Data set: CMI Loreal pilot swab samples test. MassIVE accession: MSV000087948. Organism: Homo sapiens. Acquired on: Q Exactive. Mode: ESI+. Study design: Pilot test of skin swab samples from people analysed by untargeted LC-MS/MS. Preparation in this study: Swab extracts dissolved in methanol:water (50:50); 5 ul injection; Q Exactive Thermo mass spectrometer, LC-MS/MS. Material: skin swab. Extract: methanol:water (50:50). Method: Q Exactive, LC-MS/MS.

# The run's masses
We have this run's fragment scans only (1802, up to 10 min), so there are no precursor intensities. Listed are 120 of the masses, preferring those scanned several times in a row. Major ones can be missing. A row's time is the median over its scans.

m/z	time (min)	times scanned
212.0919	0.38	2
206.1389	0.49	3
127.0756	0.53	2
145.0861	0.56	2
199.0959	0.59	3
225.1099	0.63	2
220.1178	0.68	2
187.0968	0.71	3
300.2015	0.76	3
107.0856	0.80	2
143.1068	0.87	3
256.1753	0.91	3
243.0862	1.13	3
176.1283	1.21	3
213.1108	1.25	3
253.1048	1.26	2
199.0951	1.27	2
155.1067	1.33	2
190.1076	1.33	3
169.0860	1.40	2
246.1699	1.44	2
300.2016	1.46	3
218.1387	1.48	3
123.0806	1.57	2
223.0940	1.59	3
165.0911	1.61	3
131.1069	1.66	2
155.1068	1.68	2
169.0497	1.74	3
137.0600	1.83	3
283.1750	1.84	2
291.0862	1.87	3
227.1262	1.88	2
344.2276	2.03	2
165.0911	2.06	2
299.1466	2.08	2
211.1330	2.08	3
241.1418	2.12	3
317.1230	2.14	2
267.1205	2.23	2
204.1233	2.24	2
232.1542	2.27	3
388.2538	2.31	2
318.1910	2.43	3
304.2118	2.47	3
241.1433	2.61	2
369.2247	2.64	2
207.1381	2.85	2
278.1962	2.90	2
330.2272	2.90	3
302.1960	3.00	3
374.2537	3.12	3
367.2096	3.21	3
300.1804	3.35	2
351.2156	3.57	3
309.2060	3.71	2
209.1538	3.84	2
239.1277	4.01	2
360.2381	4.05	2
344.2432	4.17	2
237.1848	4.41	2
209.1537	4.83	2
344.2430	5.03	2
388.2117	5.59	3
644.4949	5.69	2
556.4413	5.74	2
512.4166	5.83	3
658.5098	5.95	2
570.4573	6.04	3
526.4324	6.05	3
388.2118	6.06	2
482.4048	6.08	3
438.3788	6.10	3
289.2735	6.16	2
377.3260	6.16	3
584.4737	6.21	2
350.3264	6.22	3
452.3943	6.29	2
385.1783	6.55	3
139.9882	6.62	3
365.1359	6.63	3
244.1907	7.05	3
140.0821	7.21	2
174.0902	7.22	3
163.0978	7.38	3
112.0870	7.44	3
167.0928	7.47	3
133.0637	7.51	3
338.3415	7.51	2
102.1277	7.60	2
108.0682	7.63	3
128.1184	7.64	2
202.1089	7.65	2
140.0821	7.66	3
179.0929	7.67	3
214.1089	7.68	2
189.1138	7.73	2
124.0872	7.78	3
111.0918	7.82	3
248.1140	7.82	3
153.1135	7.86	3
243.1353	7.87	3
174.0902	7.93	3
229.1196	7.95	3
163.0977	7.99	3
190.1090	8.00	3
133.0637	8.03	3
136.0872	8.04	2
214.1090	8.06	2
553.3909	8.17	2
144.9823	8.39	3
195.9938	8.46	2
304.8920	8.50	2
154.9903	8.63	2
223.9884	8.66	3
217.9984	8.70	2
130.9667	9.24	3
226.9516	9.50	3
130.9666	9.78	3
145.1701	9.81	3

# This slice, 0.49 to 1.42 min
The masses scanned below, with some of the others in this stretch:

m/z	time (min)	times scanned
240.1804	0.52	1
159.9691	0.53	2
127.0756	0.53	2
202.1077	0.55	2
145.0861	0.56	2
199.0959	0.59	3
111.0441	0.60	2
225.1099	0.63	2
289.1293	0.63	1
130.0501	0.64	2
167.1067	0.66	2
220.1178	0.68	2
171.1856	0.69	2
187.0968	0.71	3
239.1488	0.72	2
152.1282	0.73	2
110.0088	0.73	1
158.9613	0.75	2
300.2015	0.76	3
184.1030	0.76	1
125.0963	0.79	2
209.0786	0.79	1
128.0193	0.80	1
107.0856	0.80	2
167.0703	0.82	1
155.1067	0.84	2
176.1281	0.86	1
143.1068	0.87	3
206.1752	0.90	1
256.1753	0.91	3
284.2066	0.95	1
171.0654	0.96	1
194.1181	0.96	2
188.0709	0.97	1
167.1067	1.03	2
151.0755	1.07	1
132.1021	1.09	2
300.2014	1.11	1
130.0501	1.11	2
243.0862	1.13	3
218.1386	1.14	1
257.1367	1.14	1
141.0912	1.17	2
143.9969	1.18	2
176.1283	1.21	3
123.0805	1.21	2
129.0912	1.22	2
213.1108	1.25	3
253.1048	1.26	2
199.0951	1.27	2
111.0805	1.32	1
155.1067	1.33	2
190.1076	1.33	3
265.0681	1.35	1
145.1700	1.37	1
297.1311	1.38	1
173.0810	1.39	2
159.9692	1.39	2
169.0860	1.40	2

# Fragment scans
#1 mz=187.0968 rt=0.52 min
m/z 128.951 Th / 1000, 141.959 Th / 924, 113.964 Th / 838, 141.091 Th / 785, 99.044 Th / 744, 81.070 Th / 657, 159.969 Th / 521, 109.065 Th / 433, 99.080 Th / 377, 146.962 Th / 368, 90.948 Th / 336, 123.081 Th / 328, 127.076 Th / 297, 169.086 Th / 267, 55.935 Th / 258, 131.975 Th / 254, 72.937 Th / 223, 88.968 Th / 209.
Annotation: Best ion formula, uncertain: C9H15O4+. This scan alone may not settle the call. Some main peaks are unassigned, so the spectrum may be mixed.

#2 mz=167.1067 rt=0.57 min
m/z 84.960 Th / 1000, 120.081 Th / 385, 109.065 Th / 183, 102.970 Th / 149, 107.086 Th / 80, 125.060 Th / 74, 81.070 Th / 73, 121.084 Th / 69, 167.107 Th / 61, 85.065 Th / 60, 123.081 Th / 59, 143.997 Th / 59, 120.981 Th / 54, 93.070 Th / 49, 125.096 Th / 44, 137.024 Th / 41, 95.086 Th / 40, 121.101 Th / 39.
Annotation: By mass alone: 125.060 C7H9O2+, 123.081 C8H11O+, 120.081 C8H10N+, 109.065 C7H9O+, 107.086 C8H11+, 85.065 C5H9O+, 81.070 C6H9+. Commonly read as 120.081 (phenylalanine immonium), though other structures fit.

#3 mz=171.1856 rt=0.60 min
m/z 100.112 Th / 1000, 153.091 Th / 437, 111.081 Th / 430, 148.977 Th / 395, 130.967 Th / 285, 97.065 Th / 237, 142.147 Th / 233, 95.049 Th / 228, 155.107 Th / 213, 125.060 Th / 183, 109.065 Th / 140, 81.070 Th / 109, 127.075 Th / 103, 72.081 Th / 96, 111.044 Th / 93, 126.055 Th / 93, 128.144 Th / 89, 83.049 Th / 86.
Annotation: Best ion formula, uncertain: C10H23N2+. This scan alone may not settle the call. Some main peaks are unassigned, so the spectrum may be mixed.

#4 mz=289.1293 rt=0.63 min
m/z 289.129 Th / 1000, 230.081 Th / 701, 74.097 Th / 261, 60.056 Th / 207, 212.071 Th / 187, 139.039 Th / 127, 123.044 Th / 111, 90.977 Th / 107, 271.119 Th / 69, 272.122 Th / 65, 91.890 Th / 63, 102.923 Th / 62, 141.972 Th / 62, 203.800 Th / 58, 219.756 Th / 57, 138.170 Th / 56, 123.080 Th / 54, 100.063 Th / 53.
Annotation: Likely formula C14H16N4O3 ([M+H]+, ion C14H17N4O3+). Confidence 0.79.
Chance of each structure for C14H16N4O3 [M+H]+: 0.16 Piromidic acid, CCn1cc(C(=O)O)c(=O)c2cnc(N3CCCC3)nc21; 0.84 not listed
Peak assignments: 74.097 C4H12N+; 123.044 C7H7O2+; 123.080 C8H11O+; 139.039 C7H7O3+; 212.071 C13H10NO2+; 230.081 C13H12NO3+; 271.119 C14H15N4O2+; 289.129 C14H17N4O3+ precursor

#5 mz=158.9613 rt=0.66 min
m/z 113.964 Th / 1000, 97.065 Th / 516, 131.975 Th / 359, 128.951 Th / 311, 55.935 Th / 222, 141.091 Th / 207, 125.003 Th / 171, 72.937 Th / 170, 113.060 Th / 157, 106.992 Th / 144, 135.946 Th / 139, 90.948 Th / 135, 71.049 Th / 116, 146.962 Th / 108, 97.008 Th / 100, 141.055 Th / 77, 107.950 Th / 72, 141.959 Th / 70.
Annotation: Likely salt cluster ion. Confidence 0.80.

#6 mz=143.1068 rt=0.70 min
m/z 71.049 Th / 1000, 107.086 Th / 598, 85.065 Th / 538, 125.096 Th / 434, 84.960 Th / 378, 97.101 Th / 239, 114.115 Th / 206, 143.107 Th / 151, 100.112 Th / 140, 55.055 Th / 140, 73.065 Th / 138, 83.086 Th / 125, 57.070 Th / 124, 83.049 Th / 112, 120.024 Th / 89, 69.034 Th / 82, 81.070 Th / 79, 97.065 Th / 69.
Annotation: Likely formula C8H14O2 ([M+H]+, ion C8H15O2+). Confidence 0.88.
Peak assignments: 55.055 C4H7+; 57.070 C4H9+; 69.034 C4H5O+; 71.049 C4H7O+; 73.065 C4H9O+; 81.070 C6H9+; 83.049 C5H7O+; 83.086 C6H11+; 85.065 C5H9O+; 97.065 C6H9O+; 97.101 C7H13+; 107.086 C8H11+; 125.096 C8H13O+; 143.107 C8H15O2+ precursor

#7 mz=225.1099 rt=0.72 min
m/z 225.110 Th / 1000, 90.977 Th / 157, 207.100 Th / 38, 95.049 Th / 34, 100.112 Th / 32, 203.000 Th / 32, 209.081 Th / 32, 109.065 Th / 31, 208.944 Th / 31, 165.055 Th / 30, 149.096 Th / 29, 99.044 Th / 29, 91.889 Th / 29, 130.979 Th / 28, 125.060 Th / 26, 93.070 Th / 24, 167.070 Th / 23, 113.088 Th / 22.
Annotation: Best ion formula, uncertain: C10H18NaO4+. The call may need more than this one scan.

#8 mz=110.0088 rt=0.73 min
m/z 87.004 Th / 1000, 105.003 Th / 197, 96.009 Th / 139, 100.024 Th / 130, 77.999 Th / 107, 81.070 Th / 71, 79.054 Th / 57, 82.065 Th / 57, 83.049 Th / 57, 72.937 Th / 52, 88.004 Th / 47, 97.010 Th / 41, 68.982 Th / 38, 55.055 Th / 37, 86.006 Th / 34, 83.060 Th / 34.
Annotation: Probably not a sample metabolite as such: magnesium adduct ion, MgC3H4NO2+. Confidence 0.94.

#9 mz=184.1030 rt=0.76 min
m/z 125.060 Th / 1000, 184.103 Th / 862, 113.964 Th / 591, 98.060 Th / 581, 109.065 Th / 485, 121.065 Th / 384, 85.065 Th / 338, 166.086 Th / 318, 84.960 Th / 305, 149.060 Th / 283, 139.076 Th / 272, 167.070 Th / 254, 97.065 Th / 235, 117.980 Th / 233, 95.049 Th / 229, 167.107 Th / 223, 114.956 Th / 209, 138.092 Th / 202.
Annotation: No annotation.

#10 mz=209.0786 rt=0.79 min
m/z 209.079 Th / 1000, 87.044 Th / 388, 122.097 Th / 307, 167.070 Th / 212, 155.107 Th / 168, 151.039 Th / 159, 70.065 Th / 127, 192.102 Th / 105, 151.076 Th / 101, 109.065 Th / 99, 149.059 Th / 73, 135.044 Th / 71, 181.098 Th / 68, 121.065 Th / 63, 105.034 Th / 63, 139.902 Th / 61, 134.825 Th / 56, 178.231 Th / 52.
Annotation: By mass alone: 167.070 C9H11O3+, 109.065 C7H9O+, 87.044 C4H7O2+, 70.065 C4H8N+. Commonly read as 70.065 (proline immonium), though other structures fit.

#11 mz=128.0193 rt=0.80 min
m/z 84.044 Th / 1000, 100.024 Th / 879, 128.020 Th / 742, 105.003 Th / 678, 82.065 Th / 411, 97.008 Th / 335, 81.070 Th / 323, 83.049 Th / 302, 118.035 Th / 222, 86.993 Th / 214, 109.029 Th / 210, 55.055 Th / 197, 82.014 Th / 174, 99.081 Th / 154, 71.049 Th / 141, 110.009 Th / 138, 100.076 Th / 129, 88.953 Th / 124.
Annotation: Probably not a sample metabolite as such: magnesium adduct ion, MgC3H6NO3+. This scan alone may not settle the call. Confidence 0.78.

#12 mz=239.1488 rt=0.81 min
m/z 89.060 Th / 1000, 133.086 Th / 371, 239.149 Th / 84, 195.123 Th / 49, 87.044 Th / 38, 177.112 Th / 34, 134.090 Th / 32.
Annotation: [M+H]+ of C10H22O6, probably pentaethylene glycol, OCCOCCOCCOCCOCCO. Confidence 0.89.
Chance of each structure for C10H22O6 [M+H]+: 0.89 pentaethylene glycol, OCCOCCOCCOCCOCCO; 0.11 not listed
Peak assignments: 89.060 C4H9O2+ (piece *CCOCCO); 133.086 C6H13O3+ (piece *CCOCCOCCO); 195.123 C8H19O5+; 239.149 C10H23O6+ precursor

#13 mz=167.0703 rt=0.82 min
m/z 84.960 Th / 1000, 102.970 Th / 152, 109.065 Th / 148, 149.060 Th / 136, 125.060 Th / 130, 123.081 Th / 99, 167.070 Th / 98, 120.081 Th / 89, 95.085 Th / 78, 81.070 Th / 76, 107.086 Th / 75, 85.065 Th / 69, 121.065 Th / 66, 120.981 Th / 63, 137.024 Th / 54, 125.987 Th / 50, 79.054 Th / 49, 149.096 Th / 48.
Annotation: Likely formula C9H10O3 ([M+H]+, ion C9H11O3+). Some main peaks are unassigned, so the spectrum may be mixed.

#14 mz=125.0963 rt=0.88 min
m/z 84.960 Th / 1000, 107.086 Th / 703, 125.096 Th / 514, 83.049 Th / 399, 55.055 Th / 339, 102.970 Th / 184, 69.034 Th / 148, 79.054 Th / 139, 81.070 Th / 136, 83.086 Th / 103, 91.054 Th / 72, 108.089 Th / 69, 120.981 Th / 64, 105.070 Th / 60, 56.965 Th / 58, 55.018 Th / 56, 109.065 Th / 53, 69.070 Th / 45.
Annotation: Likely formula C8H12O ([M+H]+, ion C8H13O+). Confidence 0.77. Class: Organooxygen compounds.
Chance of each structure for C8H12O [M+H]+: 0.04 3,5-Dimethyl-2-cyclohexen-1-one, CC1=CC(=O)CC(C)C1; 0.04 3,4-dimethylcyclohex-2-en-1-one, CC1=CC(=O)CCC1C; 0.04 2,5-dimethylcyclohex-2-en-1-one, CC1=CCC(C)CC1=O; 0.88 not listed
Peak assignments: 55.018 C3H3O+; 55.055 C4H7+; 69.034 C4H5O+; 69.070 C5H9+; 79.054 C6H7+; 81.070 C6H9+; 83.049 C5H7O+; 83.086 C6H11+; 91.054 C7H7+; 107.086 C8H11+; 109.065 C7H9O+; 125.096 C8H13O+ precursor

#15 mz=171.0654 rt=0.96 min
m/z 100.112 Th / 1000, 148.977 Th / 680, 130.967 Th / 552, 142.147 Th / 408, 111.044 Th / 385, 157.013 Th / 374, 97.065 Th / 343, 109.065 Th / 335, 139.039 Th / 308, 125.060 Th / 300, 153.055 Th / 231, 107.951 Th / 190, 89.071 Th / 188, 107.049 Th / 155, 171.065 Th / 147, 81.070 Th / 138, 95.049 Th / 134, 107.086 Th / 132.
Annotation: Likely formula C8H10O4 ([M+H]+, ion C8H11O4+). Some main peaks are unassigned, so the spectrum may be mixed.

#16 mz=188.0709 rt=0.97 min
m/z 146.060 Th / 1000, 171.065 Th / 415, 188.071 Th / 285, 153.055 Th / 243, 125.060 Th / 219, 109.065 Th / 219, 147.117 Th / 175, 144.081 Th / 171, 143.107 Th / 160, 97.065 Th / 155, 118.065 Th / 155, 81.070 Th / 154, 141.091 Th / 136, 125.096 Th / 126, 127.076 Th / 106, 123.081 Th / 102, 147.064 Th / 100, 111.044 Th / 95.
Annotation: Best ion formula, uncertain: C11H10NO2+.

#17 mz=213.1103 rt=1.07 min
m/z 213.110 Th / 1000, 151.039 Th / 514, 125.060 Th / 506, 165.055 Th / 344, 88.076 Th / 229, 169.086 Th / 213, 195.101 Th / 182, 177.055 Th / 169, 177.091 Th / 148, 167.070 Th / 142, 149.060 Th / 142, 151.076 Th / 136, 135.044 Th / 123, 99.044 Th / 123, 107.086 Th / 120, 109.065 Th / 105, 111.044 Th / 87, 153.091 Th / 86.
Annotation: Best ion formula, uncertain: C9H18NaO4+. The call may need more than this one scan.

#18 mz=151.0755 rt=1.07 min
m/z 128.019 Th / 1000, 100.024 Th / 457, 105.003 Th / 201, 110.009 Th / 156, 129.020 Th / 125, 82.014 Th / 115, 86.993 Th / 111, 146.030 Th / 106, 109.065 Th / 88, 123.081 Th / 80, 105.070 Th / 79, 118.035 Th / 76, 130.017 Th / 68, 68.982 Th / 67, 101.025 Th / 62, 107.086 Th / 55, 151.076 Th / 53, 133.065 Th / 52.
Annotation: Ion formula C9H11O2+; adduct and structure open. Some main peaks are unassigned, so the spectrum may be mixed.

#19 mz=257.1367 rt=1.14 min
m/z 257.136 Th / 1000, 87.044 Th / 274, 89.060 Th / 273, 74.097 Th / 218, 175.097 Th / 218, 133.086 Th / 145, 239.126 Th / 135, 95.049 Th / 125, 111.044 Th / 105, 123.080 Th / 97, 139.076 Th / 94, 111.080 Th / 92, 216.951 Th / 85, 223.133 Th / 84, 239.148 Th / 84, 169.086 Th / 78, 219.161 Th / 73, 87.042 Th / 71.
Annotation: Neutral losses: H2O to 239.126. By mass alone: 133.086 C6H13O3+, 123.080 C8H11O+, 111.080 C7H11O+, 111.044 C6H7O2+, 95.049 C6H7O+, 89.060 C4H9O2+, 87.044 C4H7O2+, 74.097 C4H12N+. Commonly read as 133.086 (polyethylene glycol unit), 89.060 (polyethylene glycol unit), though other structures fit.

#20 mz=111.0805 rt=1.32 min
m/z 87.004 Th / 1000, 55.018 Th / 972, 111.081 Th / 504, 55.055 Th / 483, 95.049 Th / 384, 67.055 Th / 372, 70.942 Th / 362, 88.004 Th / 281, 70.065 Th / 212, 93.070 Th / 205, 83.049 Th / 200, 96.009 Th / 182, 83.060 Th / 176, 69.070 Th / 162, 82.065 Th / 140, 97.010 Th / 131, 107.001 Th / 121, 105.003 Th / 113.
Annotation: Neutral losses: H2O to 93.070, C2H4 to 83.049, C2H2O to 69.070, C4H8 to 55.018. By mass alone: 95.049 C6H7O+, 93.070 C7H9+, 83.060 C4H7N2+, 83.049 C5H7O+, 82.065 C5H8N+, 70.065 C4H8N+, 69.070 C5H9+, 67.055 C5H7+, 55.055 C4H7+, 55.018 C3H3O+. Commonly read as 70.065 (proline immonium), though other structures fit.

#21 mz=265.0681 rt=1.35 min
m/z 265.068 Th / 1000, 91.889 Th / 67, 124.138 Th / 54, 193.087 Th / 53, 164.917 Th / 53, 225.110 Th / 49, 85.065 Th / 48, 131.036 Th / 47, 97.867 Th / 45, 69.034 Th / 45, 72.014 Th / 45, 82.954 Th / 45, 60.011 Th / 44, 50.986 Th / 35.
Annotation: Ion formula C11H14NaO6+; adduct and structure open. Another ion of the same compound would help confirm this.

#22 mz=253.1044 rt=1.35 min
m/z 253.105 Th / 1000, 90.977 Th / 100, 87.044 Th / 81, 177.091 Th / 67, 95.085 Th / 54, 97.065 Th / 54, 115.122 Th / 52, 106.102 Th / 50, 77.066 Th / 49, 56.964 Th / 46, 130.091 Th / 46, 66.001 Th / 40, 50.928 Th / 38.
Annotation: Best ion formula, uncertain: C11H18NaO5+. Another ion of the same compound would help confirm this.

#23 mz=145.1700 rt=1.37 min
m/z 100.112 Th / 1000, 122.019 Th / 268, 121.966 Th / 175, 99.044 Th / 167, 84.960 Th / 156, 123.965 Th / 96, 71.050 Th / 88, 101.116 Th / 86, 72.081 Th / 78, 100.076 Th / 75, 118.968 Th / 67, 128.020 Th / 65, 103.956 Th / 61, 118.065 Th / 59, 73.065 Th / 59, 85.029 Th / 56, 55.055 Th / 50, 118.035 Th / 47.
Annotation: Likely formula C8H20N2 ([M+H]+, ion C8H21N2+). Confidence 0.91. Class: Organonitrogen compounds.
Peak assignments: 55.055 C4H7+; 72.081 C4H10N+; 100.112 C6H14N+

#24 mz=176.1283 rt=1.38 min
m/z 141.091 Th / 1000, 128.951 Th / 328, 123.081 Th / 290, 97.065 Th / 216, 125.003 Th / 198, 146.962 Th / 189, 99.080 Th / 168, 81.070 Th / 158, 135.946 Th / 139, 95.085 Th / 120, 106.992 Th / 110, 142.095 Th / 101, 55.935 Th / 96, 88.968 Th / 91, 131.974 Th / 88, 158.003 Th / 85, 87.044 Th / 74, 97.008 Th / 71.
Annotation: Likely formula C8H14O3 ([M+NH4]+, ion C8H18NO3+). Confidence 0.94.
Chance of each structure for C8H14O3 [M+NH4]+: 0.05 5-ethyl-5-[(1R)-1-hydroxyethyl]oxolan-2-one, CCC1(C(C)O)CCC(=O)O1; 0.05 4-ethyl-5-oxohexanoic acid, CCC(CCC(=O)O)C(C)=O; 0.04 6-(1-hydroxyethyl)-5-methyloxan-2-one, CC(O)C1OC(=O)CCC1C; 0.86 not listed
Peak assignments: 81.070 C6H9+; 87.044 C4H7O2+; 95.085 C7H11+; 97.065 C6H9O+; 99.080 C6H11O+; 123.081 C8H11O+; 141.091 C8H13O2+

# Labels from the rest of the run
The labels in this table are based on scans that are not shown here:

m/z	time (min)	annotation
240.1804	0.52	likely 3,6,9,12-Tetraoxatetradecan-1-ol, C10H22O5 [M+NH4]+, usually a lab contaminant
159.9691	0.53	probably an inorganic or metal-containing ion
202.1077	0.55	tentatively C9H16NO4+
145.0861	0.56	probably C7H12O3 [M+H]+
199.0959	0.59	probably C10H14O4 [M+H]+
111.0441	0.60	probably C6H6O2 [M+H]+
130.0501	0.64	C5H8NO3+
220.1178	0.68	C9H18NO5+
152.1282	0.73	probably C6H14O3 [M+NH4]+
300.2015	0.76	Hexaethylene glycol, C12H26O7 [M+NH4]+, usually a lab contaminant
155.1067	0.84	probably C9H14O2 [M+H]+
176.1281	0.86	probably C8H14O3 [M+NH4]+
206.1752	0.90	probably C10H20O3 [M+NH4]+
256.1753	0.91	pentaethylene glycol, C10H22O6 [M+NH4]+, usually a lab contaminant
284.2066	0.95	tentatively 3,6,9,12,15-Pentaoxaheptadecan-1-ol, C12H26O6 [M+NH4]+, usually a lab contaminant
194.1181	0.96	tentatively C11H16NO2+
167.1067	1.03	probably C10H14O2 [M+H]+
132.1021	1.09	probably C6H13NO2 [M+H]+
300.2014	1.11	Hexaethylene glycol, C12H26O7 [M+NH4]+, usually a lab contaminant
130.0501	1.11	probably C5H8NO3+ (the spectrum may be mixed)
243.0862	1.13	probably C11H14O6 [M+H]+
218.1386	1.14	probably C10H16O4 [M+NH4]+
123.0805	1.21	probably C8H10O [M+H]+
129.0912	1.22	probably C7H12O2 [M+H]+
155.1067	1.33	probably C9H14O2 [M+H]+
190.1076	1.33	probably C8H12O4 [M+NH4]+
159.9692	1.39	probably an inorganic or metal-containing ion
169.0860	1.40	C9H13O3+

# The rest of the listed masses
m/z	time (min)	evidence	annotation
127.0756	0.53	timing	probably [M+H-H2O]+ of the molecule that gives 145.0861 (C7H12O3)
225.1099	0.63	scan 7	tentatively C10H18NaO4+
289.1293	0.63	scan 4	probably C14H16N4O3 [M+H]+
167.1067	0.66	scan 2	no label
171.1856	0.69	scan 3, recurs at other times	tentatively C10H23N2+ (the spectrum may be mixed) (perhaps background, or a peak's tail)
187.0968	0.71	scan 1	tentatively C9H15O4+ (the spectrum may be mixed)
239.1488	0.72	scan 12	likely pentaethylene glycol, C10H22O6 [M+H]+, usually a lab contaminant
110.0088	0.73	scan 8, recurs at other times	probably a magnesium adduct ion (perhaps background, or a peak's tail)
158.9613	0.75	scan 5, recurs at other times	probably a salt cluster ion (perhaps background, or a peak's tail)
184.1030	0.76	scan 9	no label
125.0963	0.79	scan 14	probably C8H12O [M+H]+
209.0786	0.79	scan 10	no label
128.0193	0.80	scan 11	probably a magnesium adduct ion
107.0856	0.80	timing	probably [M+H-H2O]+ of the molecule that gives 125.0963 (C8H12O)
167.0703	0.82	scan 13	probably C9H10O3 [M+H]+ (the spectrum may be mixed)
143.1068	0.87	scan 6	probably C8H14O2 [M+H]+
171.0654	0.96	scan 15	probably C8H10O4 [M+H]+ (the spectrum may be mixed)
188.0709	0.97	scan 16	tentatively C11H10NO2+
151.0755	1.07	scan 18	probably C9H11O2+ (the spectrum may be mixed)
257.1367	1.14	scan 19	no label
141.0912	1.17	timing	probably [M+H-H2O]+ of the molecule that gives 176.1283 (C8H14O3)
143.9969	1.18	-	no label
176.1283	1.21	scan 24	probably C8H14O3 [M+NH4]+
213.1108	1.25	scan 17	tentatively C9H18NaO4+
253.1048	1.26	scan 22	tentatively C11H18NaO5+
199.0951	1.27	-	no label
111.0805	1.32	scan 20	no label
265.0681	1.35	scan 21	probably C11H14NaO6+
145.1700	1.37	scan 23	probably C8H20N2 [M+H]+
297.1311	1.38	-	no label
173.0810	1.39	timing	probably [M+H]+ of the molecule that gives 190.1076 (C8H12O4)

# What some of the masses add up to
- At 0.56 min, 2 masses probably come from one molecule, C7H12O3: 145.0861 [M+H]+ and 127.0756 [M+H-H2O]+.
- At 0.79 min, 2 masses probably come from one molecule, C8H12O: 125.0963 [M+H]+ and 107.0856 [M+H-H2O]+.
- At 1.21 min, 2 masses probably come from one molecule, C8H14O3: 176.1283 [M+NH4]+ and 141.0912 [M+H-H2O]+.
- At 1.33 min, 2 masses probably come from one molecule, C8H12O4: 190.1076 [M+NH4]+ and 173.0810 [M+H]+.